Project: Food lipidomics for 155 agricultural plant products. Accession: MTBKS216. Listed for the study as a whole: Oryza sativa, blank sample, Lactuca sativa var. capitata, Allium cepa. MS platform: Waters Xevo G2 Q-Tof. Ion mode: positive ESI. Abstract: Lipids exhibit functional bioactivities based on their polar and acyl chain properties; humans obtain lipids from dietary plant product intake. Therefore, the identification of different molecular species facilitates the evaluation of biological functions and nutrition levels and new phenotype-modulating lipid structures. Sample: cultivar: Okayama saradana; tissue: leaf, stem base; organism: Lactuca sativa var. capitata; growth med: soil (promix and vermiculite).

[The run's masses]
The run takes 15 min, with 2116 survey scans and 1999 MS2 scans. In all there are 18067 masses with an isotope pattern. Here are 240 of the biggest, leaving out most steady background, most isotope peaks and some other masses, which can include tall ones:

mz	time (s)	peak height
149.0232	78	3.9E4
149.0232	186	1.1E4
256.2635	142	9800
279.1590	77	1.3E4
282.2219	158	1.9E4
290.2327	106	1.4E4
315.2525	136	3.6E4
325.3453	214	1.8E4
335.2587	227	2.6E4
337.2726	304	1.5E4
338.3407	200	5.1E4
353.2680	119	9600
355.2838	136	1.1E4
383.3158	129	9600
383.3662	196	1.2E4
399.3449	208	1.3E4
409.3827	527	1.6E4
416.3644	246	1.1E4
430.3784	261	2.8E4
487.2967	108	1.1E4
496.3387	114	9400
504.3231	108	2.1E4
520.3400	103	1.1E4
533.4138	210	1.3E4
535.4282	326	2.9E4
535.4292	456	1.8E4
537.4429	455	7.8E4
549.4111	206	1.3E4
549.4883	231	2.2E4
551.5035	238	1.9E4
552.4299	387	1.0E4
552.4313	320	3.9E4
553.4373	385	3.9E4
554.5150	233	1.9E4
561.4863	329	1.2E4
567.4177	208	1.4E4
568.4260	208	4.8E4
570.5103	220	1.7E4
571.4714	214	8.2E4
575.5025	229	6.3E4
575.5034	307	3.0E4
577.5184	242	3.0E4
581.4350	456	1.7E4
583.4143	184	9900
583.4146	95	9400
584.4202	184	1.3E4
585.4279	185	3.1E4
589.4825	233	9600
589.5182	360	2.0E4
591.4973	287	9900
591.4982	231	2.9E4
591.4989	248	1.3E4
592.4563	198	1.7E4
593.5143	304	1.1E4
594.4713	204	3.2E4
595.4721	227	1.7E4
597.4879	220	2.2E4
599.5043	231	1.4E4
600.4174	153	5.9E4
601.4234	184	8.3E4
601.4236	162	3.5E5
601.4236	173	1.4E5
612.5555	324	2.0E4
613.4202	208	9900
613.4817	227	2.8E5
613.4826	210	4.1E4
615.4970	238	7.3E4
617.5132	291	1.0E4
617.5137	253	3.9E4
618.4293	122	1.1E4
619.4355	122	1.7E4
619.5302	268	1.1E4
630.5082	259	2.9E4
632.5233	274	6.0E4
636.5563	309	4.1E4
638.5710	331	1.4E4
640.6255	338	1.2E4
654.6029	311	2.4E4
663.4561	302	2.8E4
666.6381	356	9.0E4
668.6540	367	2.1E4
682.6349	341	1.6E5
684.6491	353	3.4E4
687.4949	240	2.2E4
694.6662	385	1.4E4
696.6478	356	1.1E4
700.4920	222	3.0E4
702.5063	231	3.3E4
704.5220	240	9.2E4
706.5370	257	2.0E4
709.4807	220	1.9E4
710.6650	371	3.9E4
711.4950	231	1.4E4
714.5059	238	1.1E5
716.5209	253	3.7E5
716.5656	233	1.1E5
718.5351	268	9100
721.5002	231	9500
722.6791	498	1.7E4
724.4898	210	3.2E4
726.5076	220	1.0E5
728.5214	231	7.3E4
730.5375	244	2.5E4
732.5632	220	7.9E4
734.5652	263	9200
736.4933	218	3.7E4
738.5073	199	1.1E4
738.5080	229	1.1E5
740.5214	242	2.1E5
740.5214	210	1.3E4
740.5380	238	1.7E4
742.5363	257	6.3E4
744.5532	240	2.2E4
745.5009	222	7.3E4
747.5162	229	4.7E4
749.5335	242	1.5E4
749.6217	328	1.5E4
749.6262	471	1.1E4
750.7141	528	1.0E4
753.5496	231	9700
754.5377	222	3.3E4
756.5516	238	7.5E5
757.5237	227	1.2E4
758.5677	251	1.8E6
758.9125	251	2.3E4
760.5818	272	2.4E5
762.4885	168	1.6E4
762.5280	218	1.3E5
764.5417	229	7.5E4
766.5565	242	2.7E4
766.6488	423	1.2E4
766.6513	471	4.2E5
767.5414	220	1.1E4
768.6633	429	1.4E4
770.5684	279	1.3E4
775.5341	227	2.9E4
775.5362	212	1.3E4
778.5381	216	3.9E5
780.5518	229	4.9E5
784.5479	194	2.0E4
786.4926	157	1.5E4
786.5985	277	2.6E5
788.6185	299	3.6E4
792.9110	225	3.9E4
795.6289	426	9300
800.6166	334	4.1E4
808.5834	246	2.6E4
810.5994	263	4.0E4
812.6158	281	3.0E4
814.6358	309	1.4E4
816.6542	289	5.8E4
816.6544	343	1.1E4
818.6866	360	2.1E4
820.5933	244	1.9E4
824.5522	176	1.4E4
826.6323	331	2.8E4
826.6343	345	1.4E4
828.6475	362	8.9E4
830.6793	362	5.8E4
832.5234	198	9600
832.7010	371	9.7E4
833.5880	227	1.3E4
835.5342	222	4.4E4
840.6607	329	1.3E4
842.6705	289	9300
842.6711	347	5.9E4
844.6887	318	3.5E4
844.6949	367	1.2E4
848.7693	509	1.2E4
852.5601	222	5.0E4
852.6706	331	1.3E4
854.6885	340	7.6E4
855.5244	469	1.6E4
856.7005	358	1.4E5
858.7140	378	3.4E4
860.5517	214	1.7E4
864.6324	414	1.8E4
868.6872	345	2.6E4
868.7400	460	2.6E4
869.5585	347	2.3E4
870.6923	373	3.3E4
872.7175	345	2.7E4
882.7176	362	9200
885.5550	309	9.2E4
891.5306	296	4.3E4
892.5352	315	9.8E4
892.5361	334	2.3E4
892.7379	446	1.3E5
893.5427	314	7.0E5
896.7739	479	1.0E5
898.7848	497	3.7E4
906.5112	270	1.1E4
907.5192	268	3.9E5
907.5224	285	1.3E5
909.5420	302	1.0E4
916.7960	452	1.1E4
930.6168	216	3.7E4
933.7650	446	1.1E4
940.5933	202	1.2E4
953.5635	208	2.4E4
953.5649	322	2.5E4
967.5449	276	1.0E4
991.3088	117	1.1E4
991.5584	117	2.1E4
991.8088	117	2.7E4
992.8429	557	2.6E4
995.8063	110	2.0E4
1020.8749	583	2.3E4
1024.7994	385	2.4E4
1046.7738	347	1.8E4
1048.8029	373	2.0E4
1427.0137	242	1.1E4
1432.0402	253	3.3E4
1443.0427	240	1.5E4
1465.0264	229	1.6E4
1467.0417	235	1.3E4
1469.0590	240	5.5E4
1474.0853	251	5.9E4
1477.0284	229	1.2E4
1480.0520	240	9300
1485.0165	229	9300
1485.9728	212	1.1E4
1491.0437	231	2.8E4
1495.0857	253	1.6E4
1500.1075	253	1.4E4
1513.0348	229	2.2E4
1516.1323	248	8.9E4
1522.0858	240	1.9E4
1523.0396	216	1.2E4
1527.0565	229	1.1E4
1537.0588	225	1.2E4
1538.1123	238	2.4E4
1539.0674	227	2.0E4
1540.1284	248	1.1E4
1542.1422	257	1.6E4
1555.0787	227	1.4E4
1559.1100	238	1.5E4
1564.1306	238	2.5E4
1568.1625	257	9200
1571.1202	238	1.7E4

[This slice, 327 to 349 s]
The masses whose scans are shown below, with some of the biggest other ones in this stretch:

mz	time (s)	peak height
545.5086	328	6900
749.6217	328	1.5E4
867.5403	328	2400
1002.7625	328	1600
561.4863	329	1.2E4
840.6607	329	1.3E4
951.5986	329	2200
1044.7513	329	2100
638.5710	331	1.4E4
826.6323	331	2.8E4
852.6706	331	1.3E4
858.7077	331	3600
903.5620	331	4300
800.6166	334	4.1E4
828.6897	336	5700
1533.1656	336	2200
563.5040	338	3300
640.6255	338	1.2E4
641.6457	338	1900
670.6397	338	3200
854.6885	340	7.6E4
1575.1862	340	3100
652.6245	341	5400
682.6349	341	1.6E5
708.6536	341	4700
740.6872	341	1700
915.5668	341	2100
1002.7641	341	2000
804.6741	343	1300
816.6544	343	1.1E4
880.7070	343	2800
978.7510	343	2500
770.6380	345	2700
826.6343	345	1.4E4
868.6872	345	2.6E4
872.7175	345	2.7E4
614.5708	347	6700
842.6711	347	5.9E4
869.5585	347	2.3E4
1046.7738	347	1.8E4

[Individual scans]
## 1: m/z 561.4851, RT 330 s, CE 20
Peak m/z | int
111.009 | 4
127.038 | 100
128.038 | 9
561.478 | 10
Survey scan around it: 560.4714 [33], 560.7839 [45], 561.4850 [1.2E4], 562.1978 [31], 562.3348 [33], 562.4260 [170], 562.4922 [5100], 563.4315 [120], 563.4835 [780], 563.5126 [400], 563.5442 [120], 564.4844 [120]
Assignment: Best ion formula, uncertain: C36H65O4+. This scan alone may not settle the call. Confidence 0.79.
Fragment ions: 127.038: C6H7O3+

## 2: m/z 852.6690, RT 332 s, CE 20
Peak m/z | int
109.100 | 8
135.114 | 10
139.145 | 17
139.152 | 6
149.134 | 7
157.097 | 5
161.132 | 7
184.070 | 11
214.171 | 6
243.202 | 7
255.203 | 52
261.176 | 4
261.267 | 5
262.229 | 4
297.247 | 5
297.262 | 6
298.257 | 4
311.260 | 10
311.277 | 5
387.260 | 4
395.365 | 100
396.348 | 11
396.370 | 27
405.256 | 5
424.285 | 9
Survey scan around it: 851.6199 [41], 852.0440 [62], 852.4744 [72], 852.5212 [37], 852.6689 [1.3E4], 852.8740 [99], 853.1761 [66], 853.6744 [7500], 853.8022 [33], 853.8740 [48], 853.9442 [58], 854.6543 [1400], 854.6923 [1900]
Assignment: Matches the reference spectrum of *OCC1OC(OC2CCC3(C)C(=CCC4C3CCC3(C)C(C(C)C=CC(CC)C(C)C)CCC43)C2)C(O)C(O)C1O with * = one 18:3 acyl chain: C53H86O7, ion [M+NH4]+. The chain is known only by its carbons and double bonds.
Fragment ions: 161.132: C12H17+ | 311.260: C19H35O3+ | 395.365: C29H47+ | 396.348: C24H46NO3+ | 405.256: C31H33+ | 424.285: C27H38NO3+

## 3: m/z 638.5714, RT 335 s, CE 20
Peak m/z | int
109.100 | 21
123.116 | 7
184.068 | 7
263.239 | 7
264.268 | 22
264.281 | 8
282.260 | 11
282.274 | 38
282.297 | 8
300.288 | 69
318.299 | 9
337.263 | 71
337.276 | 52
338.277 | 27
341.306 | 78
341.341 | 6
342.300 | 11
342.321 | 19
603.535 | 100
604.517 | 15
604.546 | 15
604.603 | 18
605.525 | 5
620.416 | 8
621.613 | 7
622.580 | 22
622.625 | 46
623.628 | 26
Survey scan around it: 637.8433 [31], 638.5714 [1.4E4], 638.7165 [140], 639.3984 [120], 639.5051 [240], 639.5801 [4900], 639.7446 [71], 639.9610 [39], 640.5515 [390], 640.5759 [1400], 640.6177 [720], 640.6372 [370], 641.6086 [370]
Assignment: Composition C39H76NO5+; not identified further. Confidence 0.97. Class: Glycerolipids.
Fragment ions: 109.100: C8H13+ | 123.116: C9H15+ | 264.268: C18H34N+ | 300.288: C18H38NO2+ | 318.299: C18H40NO3+ | 337.263: C20H35NO3+• | 337.276: C21H37O3+ | 341.306: C21H41O3+ | 341.341: C22H45O2+ | 342.300: C20H40NO3+ | 603.535: C39H71O4+ (H2O + NH3 lost) | 604.546: C39H72O4+•

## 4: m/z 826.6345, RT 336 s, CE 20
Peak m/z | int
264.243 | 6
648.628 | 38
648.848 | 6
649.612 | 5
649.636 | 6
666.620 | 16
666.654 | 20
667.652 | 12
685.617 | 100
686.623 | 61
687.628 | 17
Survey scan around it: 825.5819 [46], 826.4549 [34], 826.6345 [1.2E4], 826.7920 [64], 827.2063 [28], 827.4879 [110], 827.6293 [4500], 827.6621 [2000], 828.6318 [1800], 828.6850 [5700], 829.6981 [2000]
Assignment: PE 42:3, C47H88NO8P, [M+H]+; phosphatidylethanolamine by its class-specific fragments.
Fragment ions: 648.628: C42H82NO3+ | 649.612: C42H81O4+ | 666.620: C45H80NO2+ | 666.654: C46H84NO+ | 685.617: C45H81O4+ | 686.623: C41H85NO4P+

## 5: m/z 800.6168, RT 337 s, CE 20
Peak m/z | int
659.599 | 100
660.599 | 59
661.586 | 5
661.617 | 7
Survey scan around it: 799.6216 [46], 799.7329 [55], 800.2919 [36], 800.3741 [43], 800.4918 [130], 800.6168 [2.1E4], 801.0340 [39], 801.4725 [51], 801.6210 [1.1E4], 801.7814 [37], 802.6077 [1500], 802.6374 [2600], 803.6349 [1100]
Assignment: [M+H]+ of PE 40:2, C45H86NO8P (rule-based lipid annotation). Only the total of carbons and double bonds is known.
Fragment ions: 659.599: C43H79O4+ | 661.586: C39H82O5P+ | 661.617: C43H81O4+

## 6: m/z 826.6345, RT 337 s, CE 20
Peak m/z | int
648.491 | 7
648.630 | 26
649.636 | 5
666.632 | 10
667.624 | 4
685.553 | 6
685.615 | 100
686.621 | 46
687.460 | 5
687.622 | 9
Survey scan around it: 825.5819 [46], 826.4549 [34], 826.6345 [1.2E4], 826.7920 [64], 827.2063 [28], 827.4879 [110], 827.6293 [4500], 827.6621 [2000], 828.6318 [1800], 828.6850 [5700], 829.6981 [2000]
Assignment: Level 3: PE 42:3 | C47H88NO8P | [M+H]+.
Fragment ions: 648.630: C42H82NO3+ | 667.624: C42H83O5+ | 685.553: C40H78O6P+ | 685.615: C45H81O4+

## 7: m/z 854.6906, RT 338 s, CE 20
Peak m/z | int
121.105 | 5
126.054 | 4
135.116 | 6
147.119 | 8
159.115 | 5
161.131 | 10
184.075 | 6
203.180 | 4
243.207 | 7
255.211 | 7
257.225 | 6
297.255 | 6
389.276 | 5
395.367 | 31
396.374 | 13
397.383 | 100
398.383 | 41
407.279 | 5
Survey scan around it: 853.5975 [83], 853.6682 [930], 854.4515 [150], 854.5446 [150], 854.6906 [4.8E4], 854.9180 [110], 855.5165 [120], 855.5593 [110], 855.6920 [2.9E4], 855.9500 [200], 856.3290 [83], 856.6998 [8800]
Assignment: Likely formula C53H88O7 ([M+NH4]+, ion C53H92NO7+). Confidence 0.92. Class: Steroids and steroid derivatives.
Fragment ions: 135.116: C10H15+ | 161.131: C12H17+ | 184.075: C12H10NO+ | 203.180: C15H23+ | 255.211: C19H27+ | 257.225: C19H29+ | 395.367: C29H47+ | 397.383: C29H49+ | 407.279: C24H39O5+
Structure candidates for C53H88O7 [M+NH4]+, most likely first: CCCCCC=CCC=CCC=CCCCCC(=O)OCC1OC(OC2CCC3(C)C(=CCC4C3CCC3(C)C(C(C)CCC(CC)C(C)C)CCC43)C2)C(O)C(O)C1O (in silico), p=15% | something else, p=85%

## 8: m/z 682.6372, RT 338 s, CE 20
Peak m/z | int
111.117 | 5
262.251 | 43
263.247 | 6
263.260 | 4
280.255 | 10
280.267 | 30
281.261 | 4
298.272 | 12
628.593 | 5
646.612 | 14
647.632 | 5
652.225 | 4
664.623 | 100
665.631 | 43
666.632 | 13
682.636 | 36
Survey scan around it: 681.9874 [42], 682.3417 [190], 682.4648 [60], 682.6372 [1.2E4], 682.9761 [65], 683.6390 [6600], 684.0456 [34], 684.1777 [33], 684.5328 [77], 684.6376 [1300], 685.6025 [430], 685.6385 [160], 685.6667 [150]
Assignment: Likely formula C42H83NO5 ([M+H]+, ion C42H84NO5+). Confidence 0.96. Class: Sphingolipids.
Fragment ions: 111.117: C8H15+ | 298.272: C18H36NO2+ | 646.612: C42H80NO3+ (2 H2O lost) | 664.623: C42H82NO4+ (H2O lost) | 682.636: precursor

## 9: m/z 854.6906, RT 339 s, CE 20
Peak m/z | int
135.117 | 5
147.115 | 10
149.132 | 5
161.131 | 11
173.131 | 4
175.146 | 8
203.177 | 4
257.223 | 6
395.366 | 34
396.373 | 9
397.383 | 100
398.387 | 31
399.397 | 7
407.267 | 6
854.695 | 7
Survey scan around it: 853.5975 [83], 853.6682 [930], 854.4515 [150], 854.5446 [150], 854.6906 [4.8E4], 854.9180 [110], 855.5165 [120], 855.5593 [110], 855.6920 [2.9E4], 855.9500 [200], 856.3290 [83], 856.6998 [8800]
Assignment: Likely formula C53H88O7 ([M+NH4]+, ion C53H92NO7+). Confidence 0.92. Class: Steroids and steroid derivatives.
Fragment ions: 135.117: C10H15+ | 149.132: C11H17+ | 395.366: C29H47+ | 397.383: C29H49+ | 399.397: C29H51+ | 854.695: precursor
Structure candidates for C53H88O7 [M+NH4]+, most likely first: CCCCCC=CCC=CCC=CCCCCC(=O)OCC1OC(OC2CCC3(C)C(=CCC4C3CCC3(C)C(C(C)CCC(CC)C(C)C)CCC43)C2)C(O)C(O)C1O (in silico), p=15% | something else, p=85%

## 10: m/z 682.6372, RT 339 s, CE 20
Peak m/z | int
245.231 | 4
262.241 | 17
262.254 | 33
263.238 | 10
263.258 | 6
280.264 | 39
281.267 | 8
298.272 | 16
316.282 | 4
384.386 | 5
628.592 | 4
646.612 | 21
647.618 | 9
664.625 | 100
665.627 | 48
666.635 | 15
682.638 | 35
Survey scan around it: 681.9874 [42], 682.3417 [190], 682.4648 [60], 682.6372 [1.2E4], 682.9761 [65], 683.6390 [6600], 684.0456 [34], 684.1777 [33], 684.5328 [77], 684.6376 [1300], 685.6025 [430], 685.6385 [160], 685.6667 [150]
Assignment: Likely formula C42H83NO5 ([M+H]+, ion C42H84NO5+). Confidence 0.98. Class: Sphingolipids.
Fragment ions: 262.254: C18H32N+ | 263.238: C18H31O+ | 280.264: C18H34NO+ | 298.272: C18H36NO2+ | 384.386: C24H50NO2+ | 628.592: C38H78NO5+ (C4H6 lost) | 646.612: C42H80NO3+ (2 H2O lost) | 664.625: C42H82NO4+ (H2O lost) | 682.638: precursor

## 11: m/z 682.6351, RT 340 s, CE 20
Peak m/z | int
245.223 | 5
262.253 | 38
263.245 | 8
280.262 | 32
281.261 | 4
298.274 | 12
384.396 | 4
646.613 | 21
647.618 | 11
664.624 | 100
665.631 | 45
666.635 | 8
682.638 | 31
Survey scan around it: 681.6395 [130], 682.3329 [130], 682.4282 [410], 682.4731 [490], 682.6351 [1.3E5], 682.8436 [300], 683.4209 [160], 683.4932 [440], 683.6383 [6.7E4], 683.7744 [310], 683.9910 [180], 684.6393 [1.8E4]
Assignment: Likely formula C42H83NO5 ([M+H]+, ion C42H84NO5+). Confidence 0.98. Class: Sphingolipids.
Fragment ions: 262.253: C18H32N+ | 280.262: C18H34NO+ | 298.274: C18H36NO2+ | 646.613: C42H80NO3+ (2 H2O lost) | 664.624: C42H82NO4+ (H2O lost) | 682.638: precursor

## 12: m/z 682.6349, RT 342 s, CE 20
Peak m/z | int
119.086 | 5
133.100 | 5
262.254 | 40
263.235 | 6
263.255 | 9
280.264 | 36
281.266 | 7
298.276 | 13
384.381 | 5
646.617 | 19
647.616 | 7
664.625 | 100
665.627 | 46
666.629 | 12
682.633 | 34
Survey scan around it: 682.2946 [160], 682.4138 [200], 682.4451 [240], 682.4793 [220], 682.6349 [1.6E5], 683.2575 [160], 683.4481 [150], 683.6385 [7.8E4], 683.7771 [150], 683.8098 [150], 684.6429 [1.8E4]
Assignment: Likely formula C42H83NO5 ([M+H]+, ion C42H84NO5+). Confidence 0.99. Class: Sphingolipids.
Fragment ions: 119.086: C9H11+ | 133.100: C10H13+ | 262.254: C18H32N+ | 280.264: C18H34NO+ | 384.381: C24H50NO2+ | 646.617: C42H80NO3+ (2 H2O lost) | 664.625: C42H82NO4+ (H2O lost) | 682.633: precursor

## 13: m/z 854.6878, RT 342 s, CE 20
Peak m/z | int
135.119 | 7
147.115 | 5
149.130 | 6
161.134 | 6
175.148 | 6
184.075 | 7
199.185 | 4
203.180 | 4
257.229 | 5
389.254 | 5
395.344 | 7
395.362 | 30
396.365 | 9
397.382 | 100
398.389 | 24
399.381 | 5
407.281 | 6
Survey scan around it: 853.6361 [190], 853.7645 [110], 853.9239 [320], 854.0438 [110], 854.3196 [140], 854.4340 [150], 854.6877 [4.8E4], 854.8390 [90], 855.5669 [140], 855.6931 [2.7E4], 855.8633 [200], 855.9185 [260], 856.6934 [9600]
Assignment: Likely formula C53H88O7 ([M+NH4]+, ion C53H92NO7+). Confidence 0.91. Class: Steroids and steroid derivatives.
Fragment ions: 161.134: C12H17+ | 175.148: C13H19+ | 184.075: C12H10NO+ | 203.180: C15H23+ | 389.254: C20H37O7+ | 397.382: C29H49+ | 398.389: C29H50+• | 399.381: C25H51O3+ | 407.281: C24H39O5+
Structure candidates for C53H88O7 [M+NH4]+, most likely first: CCCCCC=CCC=CCC=CCCCCC(=O)OCC1OC(OC2CCC3(C)C(=CCC4C3CCC3(C)C(C(C)CCC(CC)C(C)C)CCC43)C2)C(O)C(O)C1O (in silico), p=15% | something else, p=85%

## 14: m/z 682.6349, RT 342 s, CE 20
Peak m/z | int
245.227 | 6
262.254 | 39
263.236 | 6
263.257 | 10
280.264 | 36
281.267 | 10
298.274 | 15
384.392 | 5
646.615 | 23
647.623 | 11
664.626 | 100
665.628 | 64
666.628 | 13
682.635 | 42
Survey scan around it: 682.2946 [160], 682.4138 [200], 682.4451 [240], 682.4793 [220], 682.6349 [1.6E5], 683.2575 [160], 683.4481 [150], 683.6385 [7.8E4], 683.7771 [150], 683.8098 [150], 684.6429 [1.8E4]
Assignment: Likely formula C42H83NO5 ([M+H]+, ion C42H84NO5+). Confidence 0.98. Class: Sphingolipids.
Fragment ions: 245.227: C18H29+ | 262.254: C18H32N+ | 263.236: C18H31O+ | 280.264: C18H34NO+ | 298.274: C18H36NO2+ | 646.615: C42H80NO3+ (2 H2O lost) | 664.626: C42H82NO4+ (H2O lost) | 682.635: precursor

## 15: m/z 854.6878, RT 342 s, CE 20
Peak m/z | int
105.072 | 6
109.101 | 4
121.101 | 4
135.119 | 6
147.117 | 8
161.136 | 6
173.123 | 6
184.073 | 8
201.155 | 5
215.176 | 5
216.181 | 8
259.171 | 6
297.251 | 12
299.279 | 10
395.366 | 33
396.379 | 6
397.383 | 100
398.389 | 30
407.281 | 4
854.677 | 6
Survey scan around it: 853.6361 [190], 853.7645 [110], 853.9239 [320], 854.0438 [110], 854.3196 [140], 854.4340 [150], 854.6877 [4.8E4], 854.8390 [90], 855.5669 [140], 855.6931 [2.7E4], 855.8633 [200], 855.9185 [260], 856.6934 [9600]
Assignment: Likely formula C53H88O7 ([M+NH4]+, ion C53H92NO7+). Confidence 0.90. Class: Steroids and steroid derivatives.
Fragment ions: 109.101: C8H13+ | 147.117: C11H15+ | 259.171: C17H23O2+ | 395.366: C29H47+ | 397.383: C29H49+ | 407.281: C24H39O5+
Structure candidates for C53H88O7 [M+NH4]+, most likely first: CCCCCC=CCC=CCC=CCCCCC(=O)OCC1OC(OC2CCC3(C)C(=CCC4C3CCC3(C)C(C(C)CCC(CC)C(C)C)CCC43)C2)C(O)C(O)C1O (in silico), p=15% | something else, p=85%

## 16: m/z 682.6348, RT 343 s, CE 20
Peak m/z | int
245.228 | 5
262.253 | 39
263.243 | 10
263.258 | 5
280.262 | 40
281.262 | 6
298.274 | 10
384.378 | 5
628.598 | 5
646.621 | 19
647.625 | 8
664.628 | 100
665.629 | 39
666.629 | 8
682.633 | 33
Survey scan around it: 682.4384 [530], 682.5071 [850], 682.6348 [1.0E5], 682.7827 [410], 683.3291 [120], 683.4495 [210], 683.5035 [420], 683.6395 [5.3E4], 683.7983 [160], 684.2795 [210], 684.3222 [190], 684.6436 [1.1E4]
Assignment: Likely formula C42H83NO5 ([M+H]+, ion C42H84NO5+). Confidence 0.99. Class: Sphingolipids.
Fragment ions: 262.253: C18H32N+ | 280.262: C18H34NO+ | 298.274: C18H36NO2+ | 664.628: C42H82NO4+ (H2O lost) | 682.633: precursor

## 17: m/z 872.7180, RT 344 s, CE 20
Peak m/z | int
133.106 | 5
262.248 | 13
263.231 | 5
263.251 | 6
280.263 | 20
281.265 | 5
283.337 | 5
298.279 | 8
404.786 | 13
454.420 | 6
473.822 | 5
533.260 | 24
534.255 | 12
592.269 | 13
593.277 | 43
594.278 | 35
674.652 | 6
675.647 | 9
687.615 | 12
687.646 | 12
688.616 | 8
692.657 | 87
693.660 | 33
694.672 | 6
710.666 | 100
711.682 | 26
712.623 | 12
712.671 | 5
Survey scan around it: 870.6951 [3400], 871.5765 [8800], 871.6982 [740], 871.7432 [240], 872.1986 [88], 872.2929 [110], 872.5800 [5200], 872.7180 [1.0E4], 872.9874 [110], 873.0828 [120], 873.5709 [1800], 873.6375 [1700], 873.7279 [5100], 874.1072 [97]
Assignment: Likely formula C50H97NO10 ([M+H]+, ion C50H98NO10+). Confidence 0.90.
Fragment ions: 280.263: C18H34NO+ | 283.337: C20H43+ | 675.647: C48H83O+ | 687.615: C41H83O7+ | 687.646: C42H87O6+ | 692.657: C44H86NO4+ | 694.672: C44H88NO4+ | 710.666: C44H88NO5+ | 711.682: C45H91O5+

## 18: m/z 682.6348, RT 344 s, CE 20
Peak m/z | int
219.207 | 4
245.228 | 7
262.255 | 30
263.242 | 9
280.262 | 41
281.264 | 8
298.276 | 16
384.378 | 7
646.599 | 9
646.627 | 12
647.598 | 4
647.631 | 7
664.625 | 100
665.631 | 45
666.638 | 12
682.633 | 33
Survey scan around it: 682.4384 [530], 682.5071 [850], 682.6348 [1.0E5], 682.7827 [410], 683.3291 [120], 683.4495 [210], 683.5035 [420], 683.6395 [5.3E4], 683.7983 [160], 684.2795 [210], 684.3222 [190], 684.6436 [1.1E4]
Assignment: Likely formula C42H83NO5 ([M+H]+, ion C42H84NO5+). Confidence 0.95. Class: Sphingolipids.
Fragment ions: 245.228: C18H29+ | 262.255: C18H32N+ | 280.262: C18H34NO+ | 298.276: C18H36NO2+ | 647.598: C42H79O4+ (H2O + NH3 lost) | 664.625: C42H82NO4+ (H2O lost) | 682.633: precursor

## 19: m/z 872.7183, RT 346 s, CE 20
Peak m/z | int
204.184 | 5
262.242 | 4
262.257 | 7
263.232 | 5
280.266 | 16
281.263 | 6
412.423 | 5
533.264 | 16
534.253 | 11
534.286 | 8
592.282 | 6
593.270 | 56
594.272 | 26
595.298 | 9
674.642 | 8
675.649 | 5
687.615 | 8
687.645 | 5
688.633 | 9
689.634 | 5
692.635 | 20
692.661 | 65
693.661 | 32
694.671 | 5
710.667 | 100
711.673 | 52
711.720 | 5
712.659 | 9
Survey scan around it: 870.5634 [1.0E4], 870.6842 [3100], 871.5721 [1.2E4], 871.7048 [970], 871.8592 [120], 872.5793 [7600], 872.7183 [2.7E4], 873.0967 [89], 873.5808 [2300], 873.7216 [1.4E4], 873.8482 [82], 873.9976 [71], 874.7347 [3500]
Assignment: Likely formula C50H97NO10 ([M+H]+, ion C50H98NO10+). Confidence 0.94. Class: Sphingolipids.
Fragment ions: 280.266: C18H34NO+ | 674.642: C44H84NO3+ | 675.649: C48H83O+ | 687.615: C41H83O7+ | 687.645: C42H87O6+ | 692.635: C47H82NO2+ | 694.671: C44H88NO4+ | 710.667: C44H88NO5+ | 711.720: C46H95O4+ | 712.659: C47H86NO3+

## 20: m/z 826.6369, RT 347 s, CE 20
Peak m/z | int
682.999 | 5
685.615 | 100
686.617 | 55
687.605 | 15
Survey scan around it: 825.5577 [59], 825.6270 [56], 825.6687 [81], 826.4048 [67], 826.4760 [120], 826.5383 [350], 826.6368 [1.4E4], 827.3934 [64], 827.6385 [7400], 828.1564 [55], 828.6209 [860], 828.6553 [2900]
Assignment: Likely formula C47H88NO8P ([M+H]+, ion C47H89NO8P+). Confidence 0.95.
Fragment ions: 685.615: C45H81O4+ | 686.617: C41H85NO4P+ | 687.605: C41H84O5P+

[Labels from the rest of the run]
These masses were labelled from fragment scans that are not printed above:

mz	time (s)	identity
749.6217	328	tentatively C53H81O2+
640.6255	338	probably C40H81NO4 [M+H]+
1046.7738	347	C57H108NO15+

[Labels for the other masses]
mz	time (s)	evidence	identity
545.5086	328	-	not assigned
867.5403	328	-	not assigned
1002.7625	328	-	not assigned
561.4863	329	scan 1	tentatively C36H65O4+
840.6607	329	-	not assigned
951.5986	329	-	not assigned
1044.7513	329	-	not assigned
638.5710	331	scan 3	C39H76NO5+
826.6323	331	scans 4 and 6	PE 42:3, C47H88NO8P [M+H]+
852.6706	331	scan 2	probably C53H86O7 [M+NH4]+
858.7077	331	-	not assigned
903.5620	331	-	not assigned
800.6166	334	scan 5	PE 40:2, C45H86NO8P [M+H]+
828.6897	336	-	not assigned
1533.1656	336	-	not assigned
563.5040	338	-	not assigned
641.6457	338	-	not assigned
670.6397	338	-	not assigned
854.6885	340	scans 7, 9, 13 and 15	probably C53H88O7 [M+NH4]+
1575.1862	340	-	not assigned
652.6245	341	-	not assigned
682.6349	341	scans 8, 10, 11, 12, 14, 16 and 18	probably C42H83NO5 [M+H]+
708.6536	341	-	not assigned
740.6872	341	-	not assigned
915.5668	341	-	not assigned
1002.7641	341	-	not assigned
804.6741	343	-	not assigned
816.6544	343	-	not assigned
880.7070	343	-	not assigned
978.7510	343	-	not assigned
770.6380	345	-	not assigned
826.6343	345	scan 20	probably C47H88NO8P [M+H]+
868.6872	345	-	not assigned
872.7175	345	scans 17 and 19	probably C50H97NO10 [M+H]+
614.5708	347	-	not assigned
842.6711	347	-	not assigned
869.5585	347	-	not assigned